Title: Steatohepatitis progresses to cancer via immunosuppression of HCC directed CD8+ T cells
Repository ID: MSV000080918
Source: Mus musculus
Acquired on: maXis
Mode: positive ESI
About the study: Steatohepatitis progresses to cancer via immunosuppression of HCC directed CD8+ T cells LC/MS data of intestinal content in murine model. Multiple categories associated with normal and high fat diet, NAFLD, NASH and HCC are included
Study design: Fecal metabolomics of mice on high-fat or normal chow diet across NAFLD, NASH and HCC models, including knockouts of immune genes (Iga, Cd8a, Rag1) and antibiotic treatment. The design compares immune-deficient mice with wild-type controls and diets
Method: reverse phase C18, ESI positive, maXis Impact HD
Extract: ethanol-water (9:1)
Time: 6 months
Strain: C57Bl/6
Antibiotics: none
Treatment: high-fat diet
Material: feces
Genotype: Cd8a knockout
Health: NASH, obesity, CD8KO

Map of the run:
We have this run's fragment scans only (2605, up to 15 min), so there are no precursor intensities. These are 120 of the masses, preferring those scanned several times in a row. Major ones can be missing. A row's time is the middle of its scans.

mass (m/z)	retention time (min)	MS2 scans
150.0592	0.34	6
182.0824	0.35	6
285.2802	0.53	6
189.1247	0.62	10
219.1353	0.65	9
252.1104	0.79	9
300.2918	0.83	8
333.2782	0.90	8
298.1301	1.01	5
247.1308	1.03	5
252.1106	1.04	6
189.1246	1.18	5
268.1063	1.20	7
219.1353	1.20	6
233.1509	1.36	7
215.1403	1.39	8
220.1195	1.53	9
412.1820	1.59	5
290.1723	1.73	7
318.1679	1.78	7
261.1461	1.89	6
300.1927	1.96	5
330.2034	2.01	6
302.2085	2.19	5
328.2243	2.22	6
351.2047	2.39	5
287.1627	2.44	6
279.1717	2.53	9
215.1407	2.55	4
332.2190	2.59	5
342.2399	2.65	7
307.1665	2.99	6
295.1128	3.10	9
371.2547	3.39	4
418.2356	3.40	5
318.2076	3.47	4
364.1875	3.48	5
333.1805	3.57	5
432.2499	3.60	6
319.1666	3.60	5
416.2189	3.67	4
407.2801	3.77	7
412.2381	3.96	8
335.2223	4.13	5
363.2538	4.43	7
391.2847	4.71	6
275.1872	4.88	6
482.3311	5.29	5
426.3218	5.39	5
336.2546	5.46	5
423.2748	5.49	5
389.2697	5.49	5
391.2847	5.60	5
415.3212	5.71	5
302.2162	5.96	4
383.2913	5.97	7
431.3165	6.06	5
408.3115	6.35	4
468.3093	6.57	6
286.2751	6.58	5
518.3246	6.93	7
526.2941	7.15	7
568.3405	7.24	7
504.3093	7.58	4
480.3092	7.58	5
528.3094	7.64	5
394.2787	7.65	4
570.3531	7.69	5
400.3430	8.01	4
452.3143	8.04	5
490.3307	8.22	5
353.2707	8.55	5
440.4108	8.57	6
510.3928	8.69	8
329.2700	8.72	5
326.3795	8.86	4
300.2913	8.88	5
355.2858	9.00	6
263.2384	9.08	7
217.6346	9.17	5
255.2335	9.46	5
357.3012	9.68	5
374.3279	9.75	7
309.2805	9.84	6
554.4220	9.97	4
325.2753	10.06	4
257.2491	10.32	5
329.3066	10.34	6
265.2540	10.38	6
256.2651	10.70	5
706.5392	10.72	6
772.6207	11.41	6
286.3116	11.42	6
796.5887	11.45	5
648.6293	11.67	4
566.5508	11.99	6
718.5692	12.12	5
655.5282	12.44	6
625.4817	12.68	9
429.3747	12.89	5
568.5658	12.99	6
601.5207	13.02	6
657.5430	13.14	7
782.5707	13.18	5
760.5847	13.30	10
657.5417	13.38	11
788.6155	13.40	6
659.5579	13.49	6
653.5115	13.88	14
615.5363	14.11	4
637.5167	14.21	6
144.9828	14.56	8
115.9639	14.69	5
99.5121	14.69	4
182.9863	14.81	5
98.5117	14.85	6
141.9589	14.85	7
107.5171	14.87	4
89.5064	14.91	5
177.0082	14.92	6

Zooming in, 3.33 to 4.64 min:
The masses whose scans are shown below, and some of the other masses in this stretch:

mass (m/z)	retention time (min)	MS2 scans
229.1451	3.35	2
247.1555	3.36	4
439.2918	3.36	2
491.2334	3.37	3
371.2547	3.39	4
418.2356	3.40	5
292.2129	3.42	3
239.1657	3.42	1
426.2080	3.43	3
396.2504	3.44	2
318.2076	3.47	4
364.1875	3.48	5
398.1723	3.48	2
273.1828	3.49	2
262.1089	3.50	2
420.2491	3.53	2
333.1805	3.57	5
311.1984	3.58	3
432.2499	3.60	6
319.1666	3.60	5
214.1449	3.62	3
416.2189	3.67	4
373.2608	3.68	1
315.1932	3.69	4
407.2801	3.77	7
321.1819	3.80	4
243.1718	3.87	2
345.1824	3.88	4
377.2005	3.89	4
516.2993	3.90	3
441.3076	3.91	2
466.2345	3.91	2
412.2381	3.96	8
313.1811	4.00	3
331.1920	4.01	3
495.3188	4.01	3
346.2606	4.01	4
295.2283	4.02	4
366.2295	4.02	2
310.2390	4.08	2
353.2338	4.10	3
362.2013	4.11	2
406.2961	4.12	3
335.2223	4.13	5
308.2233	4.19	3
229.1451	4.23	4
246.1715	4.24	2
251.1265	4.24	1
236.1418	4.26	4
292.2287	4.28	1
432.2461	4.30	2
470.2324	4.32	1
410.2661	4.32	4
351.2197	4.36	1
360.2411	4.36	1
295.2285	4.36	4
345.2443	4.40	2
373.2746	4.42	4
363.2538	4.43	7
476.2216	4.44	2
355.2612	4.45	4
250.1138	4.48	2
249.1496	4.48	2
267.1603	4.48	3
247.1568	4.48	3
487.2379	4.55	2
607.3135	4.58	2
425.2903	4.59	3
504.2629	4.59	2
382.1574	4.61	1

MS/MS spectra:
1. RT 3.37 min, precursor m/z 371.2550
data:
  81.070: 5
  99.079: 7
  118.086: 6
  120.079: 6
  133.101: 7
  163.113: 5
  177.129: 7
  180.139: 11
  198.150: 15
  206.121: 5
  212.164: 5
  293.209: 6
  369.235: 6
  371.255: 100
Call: Tentative composition C24H35O3+. A better scan would help confirm this.

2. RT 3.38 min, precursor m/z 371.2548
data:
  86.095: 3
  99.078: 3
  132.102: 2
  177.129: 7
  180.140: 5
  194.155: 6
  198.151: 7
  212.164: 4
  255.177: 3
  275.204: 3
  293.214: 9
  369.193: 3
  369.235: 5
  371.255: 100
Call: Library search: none. Tentative formulas, best first: C19H35N2O5+, score 0.30. By mass alone: 86.095 C5H12N+. Commonly read as 86.095 (leucine or isoleucine immonium), though other structures fit.

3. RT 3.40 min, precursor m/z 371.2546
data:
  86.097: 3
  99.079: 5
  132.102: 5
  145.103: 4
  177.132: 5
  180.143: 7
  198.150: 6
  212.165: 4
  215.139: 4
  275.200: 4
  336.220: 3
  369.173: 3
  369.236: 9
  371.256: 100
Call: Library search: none. Formula: undetermined. Losses from the precursor: H2O + NH3 to 336.220. By mass alone: 86.097 C5H12N+. Commonly read as 86.097 (leucine or isoleucine immonium), though other structures fit.

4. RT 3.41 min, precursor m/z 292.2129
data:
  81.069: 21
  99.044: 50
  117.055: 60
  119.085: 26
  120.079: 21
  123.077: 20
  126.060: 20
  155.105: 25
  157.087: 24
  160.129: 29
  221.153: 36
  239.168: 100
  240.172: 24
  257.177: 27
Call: Tentative composition C14H30NO5+.

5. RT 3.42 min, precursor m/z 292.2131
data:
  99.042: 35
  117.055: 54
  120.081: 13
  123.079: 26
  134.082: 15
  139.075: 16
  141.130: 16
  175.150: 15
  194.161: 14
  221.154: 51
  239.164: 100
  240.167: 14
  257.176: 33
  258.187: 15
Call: Tentative composition C14H30NO5+. Estimated probability 0.88.
Peak assignments:
  257.176 C14H25O4+ (loss of H2O + NH3)
  239.164 C14H23O3+ (loss of 2 H2O + NH3)
  221.154 C14H21O2+
  175.150 C13H19+
  139.075 C8H11O2+
  134.082 C5H12NO3+
  123.079 C8H11O+
  120.081 C8H10N+
  117.055 C5H9O3+

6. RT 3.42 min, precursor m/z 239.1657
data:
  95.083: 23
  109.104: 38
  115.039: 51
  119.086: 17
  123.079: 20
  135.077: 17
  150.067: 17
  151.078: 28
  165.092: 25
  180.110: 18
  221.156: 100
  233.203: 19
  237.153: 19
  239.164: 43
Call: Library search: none. Formula: undetermined. Losses from the precursor: H2O to 221.156. By mass alone: 119.086 C9H11+, 115.039 C5H7O3+.

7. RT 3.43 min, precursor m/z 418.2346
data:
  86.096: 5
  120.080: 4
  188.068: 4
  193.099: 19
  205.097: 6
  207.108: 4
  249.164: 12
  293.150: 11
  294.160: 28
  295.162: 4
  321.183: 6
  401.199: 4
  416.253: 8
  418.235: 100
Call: Tentative composition C22H32N3O5+. This ion alone may not settle the call. Estimated probability 0.51.
Peak assignments:
  418.235 C22H32N3O5+ (precursor)
  321.183 C17H25N2O4+ (loss of C5H7NO)
  293.150 C15H21N2O4+
  249.164 C19H21+
  205.097 C11H13N2O2+
  193.099 C10H13N2O2+
  120.080 C8H10N+
  86.096 C5H12N+

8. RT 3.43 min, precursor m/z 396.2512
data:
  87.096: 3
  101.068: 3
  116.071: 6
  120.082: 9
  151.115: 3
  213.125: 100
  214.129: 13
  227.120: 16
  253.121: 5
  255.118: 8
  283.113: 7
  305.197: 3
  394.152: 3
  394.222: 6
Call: Tentative composition C20H34N3O5+. A better scan would help confirm this. Estimated probability 0.71.
Peak assignments:
  213.125 C10H17N2O3+
  120.082 C8H10N+
  116.071 C5H10NO2+

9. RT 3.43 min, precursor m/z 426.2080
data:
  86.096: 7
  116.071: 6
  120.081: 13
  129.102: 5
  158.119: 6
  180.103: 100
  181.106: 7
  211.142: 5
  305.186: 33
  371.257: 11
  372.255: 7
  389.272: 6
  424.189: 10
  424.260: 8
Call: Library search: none. Formula: undetermined. By mass alone: 116.071 C5H10NO2+, 86.096 C5H12N+.

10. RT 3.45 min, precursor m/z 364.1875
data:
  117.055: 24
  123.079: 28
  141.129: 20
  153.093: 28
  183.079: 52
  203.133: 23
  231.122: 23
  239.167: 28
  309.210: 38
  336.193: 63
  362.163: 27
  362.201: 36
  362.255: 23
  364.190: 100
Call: Tentative composition C18H26N3O5+. A better scan would help confirm this. Estimated probability 0.89.
Peak assignments:
  364.190 C18H26N3O5+ (precursor)
  336.193 C17H26N3O4+ (loss of CO)
  231.122 C11H19O5+
  153.093 C9H13O2+
  117.055 C5H9O3+

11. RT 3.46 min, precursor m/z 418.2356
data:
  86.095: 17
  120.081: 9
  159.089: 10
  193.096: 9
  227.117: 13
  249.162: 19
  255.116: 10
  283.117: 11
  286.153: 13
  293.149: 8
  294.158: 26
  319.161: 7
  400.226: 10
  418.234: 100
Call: Tentative composition C22H32N3O5+. This ion alone may not settle the call. Estimated probability 0.72.
Peak assignments:
  418.234 C22H32N3O5+ (precursor)
  400.226 C22H30N3O4+ (loss of H2O)
  293.149 C15H21N2O4+
  255.116 C20H15+
  249.162 C14H21N2O2+
  227.117 C14H15N2O+
  193.096 C10H13N2O2+
  120.081 C8H10N+
  86.095 C5H12N+

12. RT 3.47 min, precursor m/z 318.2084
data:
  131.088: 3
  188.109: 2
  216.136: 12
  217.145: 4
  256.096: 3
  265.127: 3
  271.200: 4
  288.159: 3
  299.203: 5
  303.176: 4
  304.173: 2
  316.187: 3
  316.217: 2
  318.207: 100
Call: Tentative composition C19H28NO3+. A better scan would help confirm this.

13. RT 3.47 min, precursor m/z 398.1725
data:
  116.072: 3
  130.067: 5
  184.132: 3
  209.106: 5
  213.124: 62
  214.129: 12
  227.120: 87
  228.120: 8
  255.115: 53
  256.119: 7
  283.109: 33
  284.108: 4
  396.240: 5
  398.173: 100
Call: Likely formula C21H23N3O5 ([M+H]+, ion C21H24N3O5+). Estimated probability 0.83.
Chance of each structure for C21H23N3O5 [M+H]+:
  O=C(Cc1c[nH]c2ccccc12)C(=O)N1CCCC1C(=O)N1CCCC1C(=O)O (in silico) 21%
  not listed 79%
Peak assignments:
  398.173 C21H24N3O5+ (precursor)
  284.108 C20H14NO+
  283.109 C16H15N2O3+
  255.115 C15H15N2O2+
  227.120 C14H15N2O+
  213.124 C10H17N2O3+
  209.106 C14H13N2+

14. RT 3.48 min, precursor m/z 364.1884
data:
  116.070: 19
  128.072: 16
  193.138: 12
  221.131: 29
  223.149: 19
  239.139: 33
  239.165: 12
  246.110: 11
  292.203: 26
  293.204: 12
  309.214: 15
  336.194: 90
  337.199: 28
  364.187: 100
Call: The ion is C18H26N3O5+. A better scan would help confirm this. Estimated probability 0.90.
Peak assignments:
  364.187 C18H26N3O5+ (precursor)
  336.194 C17H26N3O4+ (loss of CO)
  292.203 C16H26N3O2+ (loss of C2O3)
  246.110 C9H16N3O5+
  239.165 C14H23O3+
  239.139 C12H19N2O3+
  223.149 C17H19+
  128.072 C6H10NO2+
  116.070 C5H10NO2+

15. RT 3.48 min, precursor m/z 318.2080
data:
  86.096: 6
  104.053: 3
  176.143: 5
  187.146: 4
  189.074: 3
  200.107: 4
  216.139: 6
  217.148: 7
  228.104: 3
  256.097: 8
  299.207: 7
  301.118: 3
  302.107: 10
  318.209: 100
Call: Tentative composition C19H28NO3+. A better scan would help confirm this.

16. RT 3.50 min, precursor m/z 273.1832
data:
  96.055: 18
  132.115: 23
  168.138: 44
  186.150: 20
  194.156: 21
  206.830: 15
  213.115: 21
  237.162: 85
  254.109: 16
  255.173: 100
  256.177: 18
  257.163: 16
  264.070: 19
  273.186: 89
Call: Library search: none. Tentative formulas, best first: C13H25N2O4+, score 0.21. Losses from the precursor: H2O to 255.173, 2 H2O to 237.162.

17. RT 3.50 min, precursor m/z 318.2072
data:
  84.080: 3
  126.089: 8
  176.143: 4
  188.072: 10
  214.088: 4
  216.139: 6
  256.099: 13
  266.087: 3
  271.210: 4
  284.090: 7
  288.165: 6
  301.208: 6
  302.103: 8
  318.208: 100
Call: Tentative composition C19H28NO3+. A better scan would help confirm this.

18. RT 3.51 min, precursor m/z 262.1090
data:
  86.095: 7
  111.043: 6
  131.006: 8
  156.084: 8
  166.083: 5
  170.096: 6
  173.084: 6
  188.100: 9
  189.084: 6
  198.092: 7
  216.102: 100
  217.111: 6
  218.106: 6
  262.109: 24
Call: Tentative composition C14H16NO4+. Estimated probability 0.57.
Peak assignments:
  262.109 C14H16NO4+ (precursor)
  216.102 C13H14NO2+ (loss of CH2O2)
  198.092 C13H12NO+ (loss of CH2O2 + H2O)
  170.096 C12H12N+ (loss of C2H4O4)
  111.043 C6H7O2+

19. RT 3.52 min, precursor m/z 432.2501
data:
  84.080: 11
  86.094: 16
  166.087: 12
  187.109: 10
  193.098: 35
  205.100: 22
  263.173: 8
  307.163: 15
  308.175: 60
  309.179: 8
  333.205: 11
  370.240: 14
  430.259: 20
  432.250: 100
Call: Tentative composition C23H34N3O5+. This ion alone may not settle the call. Estimated probability 0.63.
Peak assignments:
  432.250 C23H34N3O5+ (precursor)
  333.205 C20H29O4+ (loss of C3H5N3O)
  307.163 C16H23N2O4+
  205.100 C16H13+
  193.098 C10H13N2O2+
  187.109 C8H15N2O3+
  166.087 C9H12NO2+
  84.080 C5H10N+

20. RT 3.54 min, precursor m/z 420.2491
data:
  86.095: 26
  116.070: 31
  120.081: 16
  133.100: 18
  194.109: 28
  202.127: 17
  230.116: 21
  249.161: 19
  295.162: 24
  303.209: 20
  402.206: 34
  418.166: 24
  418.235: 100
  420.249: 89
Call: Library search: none. Formula: undetermined. By mass alone: 120.081 C8H10N+, 116.070 C5H10NO2+. Commonly read as 120.081 (phenylalanine immonium), though other structures fit.

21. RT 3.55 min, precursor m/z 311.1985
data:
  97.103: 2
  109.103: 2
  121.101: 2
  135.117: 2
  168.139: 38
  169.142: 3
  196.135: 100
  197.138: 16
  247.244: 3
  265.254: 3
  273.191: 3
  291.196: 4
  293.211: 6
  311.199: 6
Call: Likely formula C16H26N2O4 ([M+H]+, ion C16H27N2O4+). Estimated probability 0.80. Likely class: Carboxylic acids and derivatives.
Chance of each structure for C16H26N2O4 [M+H]+:
  CC(C)(C)CC(=O)N1CCCC1C(=O)N1CCC(C(=O)O)C1 13%
  CCCCCC(=O)N1CCCC1C(=O)N1CCCC1C(=O)O (in silico) 6%
  not listed 81%
Peak assignments:
  311.199 C16H27N2O4+ (precursor)
  196.135 C11H18NO2+
  168.139 C10H18NO+

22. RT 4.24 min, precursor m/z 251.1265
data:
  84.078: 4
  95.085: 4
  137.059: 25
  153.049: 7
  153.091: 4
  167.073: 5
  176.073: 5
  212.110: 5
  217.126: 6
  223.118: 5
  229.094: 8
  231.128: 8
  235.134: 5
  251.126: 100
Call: Tentative composition C12H20NaO4+. This ion alone may not settle the call.

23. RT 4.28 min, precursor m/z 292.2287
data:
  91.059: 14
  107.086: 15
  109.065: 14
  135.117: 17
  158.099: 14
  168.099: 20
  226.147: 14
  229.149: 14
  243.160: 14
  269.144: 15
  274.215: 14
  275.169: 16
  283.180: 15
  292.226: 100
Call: Tentative composition C18H30NO2+. Some main peaks are unassigned, so the spectrum may be mixed.

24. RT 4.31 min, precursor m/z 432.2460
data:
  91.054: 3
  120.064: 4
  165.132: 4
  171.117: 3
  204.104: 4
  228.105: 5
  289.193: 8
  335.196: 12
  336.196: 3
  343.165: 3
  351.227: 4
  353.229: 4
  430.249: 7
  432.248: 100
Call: Tentative composition C21H35N3NaO5+. A better scan would help confirm this. Estimated probability 0.70.
Peak assignments:
  432.248 C21H35N3NaO5+ (precursor)
  343.165 C17H24N2NaO4+ (loss of C4H11NO)
  204.104 C12H14NO2+
  171.117 C13H15+
  120.064 C4H10NO3+
  91.054 C7H7+

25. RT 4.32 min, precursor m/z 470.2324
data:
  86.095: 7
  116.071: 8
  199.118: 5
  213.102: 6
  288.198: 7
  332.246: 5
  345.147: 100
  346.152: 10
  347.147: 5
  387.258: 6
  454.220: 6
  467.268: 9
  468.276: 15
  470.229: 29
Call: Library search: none. Formula: undetermined. By mass alone: 116.071 C5H10NO2+, 86.095 C5H12N+.

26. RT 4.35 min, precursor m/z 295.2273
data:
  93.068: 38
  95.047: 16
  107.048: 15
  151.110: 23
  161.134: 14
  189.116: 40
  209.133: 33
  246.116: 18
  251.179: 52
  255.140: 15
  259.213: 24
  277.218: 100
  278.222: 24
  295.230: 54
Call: The ion is C18H31O3+. Some main peaks are unassigned, so the spectrum may be mixed.

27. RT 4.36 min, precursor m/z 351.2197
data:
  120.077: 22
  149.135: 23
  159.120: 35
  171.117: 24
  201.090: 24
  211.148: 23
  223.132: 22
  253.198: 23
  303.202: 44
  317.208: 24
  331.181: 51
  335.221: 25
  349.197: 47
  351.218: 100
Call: The ion is C20H31O5+. A better scan would help confirm this. Some main peaks are unassigned, so the spectrum may be mixed.

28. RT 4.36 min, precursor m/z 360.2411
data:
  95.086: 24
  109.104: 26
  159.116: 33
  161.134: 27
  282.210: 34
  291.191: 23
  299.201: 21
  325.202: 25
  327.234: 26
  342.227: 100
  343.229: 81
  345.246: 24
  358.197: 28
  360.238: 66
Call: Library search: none. Formula: undetermined. Losses from the precursor: H2O + NH3 to 325.202. By mass alone: 161.134 C12H17+, 95.086 C7H11+.

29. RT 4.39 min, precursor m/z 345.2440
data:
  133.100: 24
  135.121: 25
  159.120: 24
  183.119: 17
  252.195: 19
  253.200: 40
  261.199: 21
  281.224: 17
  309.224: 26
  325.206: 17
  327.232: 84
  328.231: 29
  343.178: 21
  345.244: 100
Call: The ion is C22H33O3+.

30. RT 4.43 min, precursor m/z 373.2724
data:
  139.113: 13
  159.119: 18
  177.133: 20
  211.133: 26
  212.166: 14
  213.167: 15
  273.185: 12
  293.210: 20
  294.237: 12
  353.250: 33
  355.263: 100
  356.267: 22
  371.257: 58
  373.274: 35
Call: The ion is C24H37O3+. A better scan would help confirm this. Estimated probability 0.93.
Peak assignments:
  373.274 C24H37O3+ (precursor)
  355.263 C24H35O2+ (loss of H2O)
  293.210 C18H29O3+ (loss of C6H8)
  273.185 C18H25O2+
  211.133 C12H19O3+
  159.119 C12H15+
  139.113 C9H15O+

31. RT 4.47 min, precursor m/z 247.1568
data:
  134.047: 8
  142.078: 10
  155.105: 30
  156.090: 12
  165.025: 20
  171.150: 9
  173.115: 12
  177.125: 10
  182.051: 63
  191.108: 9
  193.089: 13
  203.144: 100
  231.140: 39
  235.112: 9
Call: Tentative composition C12H23O5+. A better scan would help confirm this. Some main peaks are unassigned, so the spectrum may be mixed.

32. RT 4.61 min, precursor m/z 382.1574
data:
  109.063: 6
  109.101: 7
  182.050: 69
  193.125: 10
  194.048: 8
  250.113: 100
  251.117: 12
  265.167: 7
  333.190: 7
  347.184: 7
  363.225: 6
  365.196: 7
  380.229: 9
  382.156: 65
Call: Tentative composition C16H24N5O4S+. A better scan would help confirm this. Estimated probability 0.71.
Chance of each structure for C16H23N5O4S [M+H]+:
  CSc1nc(NCC=C(C)C)c2ncn(C3OC(CO)C(O)C3O)c2n1 30%
  C=C(C)CCNc1nc(SC)nc2c1ncn2C1OC(CO)C(O)C1O 3%
  not listed 67%
Peak assignments:
  382.156 C16H24N5O4S+ (precursor)
  265.167 C13H21N4O2+
  250.113 C11H16N5S+
  109.101 C8H13+

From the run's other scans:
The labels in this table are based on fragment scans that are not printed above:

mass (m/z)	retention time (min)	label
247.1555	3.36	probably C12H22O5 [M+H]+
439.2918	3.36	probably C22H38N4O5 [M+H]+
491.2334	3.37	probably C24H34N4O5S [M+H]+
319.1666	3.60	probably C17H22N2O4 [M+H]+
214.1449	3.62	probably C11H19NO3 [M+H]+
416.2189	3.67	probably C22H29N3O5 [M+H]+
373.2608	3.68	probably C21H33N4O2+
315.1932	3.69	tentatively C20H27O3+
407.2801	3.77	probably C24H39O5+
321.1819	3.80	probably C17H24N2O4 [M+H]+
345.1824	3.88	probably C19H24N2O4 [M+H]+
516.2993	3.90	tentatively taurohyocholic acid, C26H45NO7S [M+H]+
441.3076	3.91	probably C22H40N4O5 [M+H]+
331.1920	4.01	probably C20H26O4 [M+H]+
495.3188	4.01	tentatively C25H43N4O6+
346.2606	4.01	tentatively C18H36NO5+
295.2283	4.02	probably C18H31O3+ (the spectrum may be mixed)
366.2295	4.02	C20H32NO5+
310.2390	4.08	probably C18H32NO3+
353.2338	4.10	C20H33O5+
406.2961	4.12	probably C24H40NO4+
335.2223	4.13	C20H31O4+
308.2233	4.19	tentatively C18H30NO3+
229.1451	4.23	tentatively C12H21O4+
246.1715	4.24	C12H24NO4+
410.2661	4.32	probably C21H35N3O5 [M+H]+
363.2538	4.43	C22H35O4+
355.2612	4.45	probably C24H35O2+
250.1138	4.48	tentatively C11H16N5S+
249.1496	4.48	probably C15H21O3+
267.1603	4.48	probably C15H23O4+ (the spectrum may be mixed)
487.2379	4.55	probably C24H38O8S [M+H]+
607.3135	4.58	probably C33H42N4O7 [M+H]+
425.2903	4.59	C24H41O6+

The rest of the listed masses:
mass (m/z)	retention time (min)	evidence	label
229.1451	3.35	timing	probably [M+H-H2O]+ of the molecule that gives 247.1555 (C12H22O5)
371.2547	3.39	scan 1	tentatively C24H35O3+
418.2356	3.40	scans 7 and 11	tentatively C22H32N3O5+
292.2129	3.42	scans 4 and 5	tentatively C14H30NO5+
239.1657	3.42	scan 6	unknown
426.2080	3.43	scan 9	unknown
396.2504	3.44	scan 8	tentatively C20H34N3O5+
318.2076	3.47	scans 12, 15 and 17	tentatively C19H28NO3+
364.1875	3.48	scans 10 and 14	tentatively C18H26N3O5+
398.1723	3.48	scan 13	probably C21H23N3O5 [M+H]+
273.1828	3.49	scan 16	unknown
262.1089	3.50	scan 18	tentatively C14H16NO4+
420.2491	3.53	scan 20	unknown
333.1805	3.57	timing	probably [M+Na]+ of the molecule that gives 311.1984 (C16H26N2O4)
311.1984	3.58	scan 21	probably C16H26N2O4 [M+H]+
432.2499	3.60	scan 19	tentatively C23H34N3O5+
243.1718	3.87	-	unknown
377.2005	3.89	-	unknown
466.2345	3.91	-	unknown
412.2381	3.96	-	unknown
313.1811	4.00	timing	probably [M+H-H2O]+ of the molecule that gives 331.1920 (C20H26O4)
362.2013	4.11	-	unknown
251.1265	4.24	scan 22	tentatively C12H20NaO4+
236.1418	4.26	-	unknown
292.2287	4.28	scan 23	tentatively C18H30NO2+ (the spectrum may be mixed)
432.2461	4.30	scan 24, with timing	probably [M+Na]+ of the molecule that gives 410.2661 (C21H35N3O5)
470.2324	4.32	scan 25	unknown
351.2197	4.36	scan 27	probably C20H31O5+ (the spectrum may be mixed)
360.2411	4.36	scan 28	unknown
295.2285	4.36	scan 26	probably C18H31O3+ (the spectrum may be mixed)
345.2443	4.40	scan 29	probably C22H33O3+
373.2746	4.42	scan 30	probably C24H37O3+
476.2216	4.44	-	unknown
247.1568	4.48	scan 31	tentatively C12H23O5+ (the spectrum may be mixed)
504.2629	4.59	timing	probably [M+NH4]+ of the molecule that gives 487.2379 (C24H38O8S)
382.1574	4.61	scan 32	tentatively C16H24N5O4S+

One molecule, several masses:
- At 3.36 min, 2 masses probably come from one molecule, C12H22O5: 247.1555 [M+H]+ and 229.1451 [M+H-H2O]+.
- At 3.58 min, 2 masses probably come from one molecule, C16H26N2O4: 311.1984 [M+H]+ and 333.1805 [M+Na]+.
- At 4.01 min, 2 masses probably come from one molecule, C20H26O4: 331.1920 [M+H]+ and 313.1811 [M+H-H2O]+.
- At 4.32 min, 2 masses probably come from one molecule, C21H35N3O5: 410.2661 [M+H]+ and 432.2461 [M+Na]+.
- At 4.55 min, 2 masses probably come from one molecule, C24H38O8S: 487.2379 [M+H]+ and 504.2629 [M+NH4]+.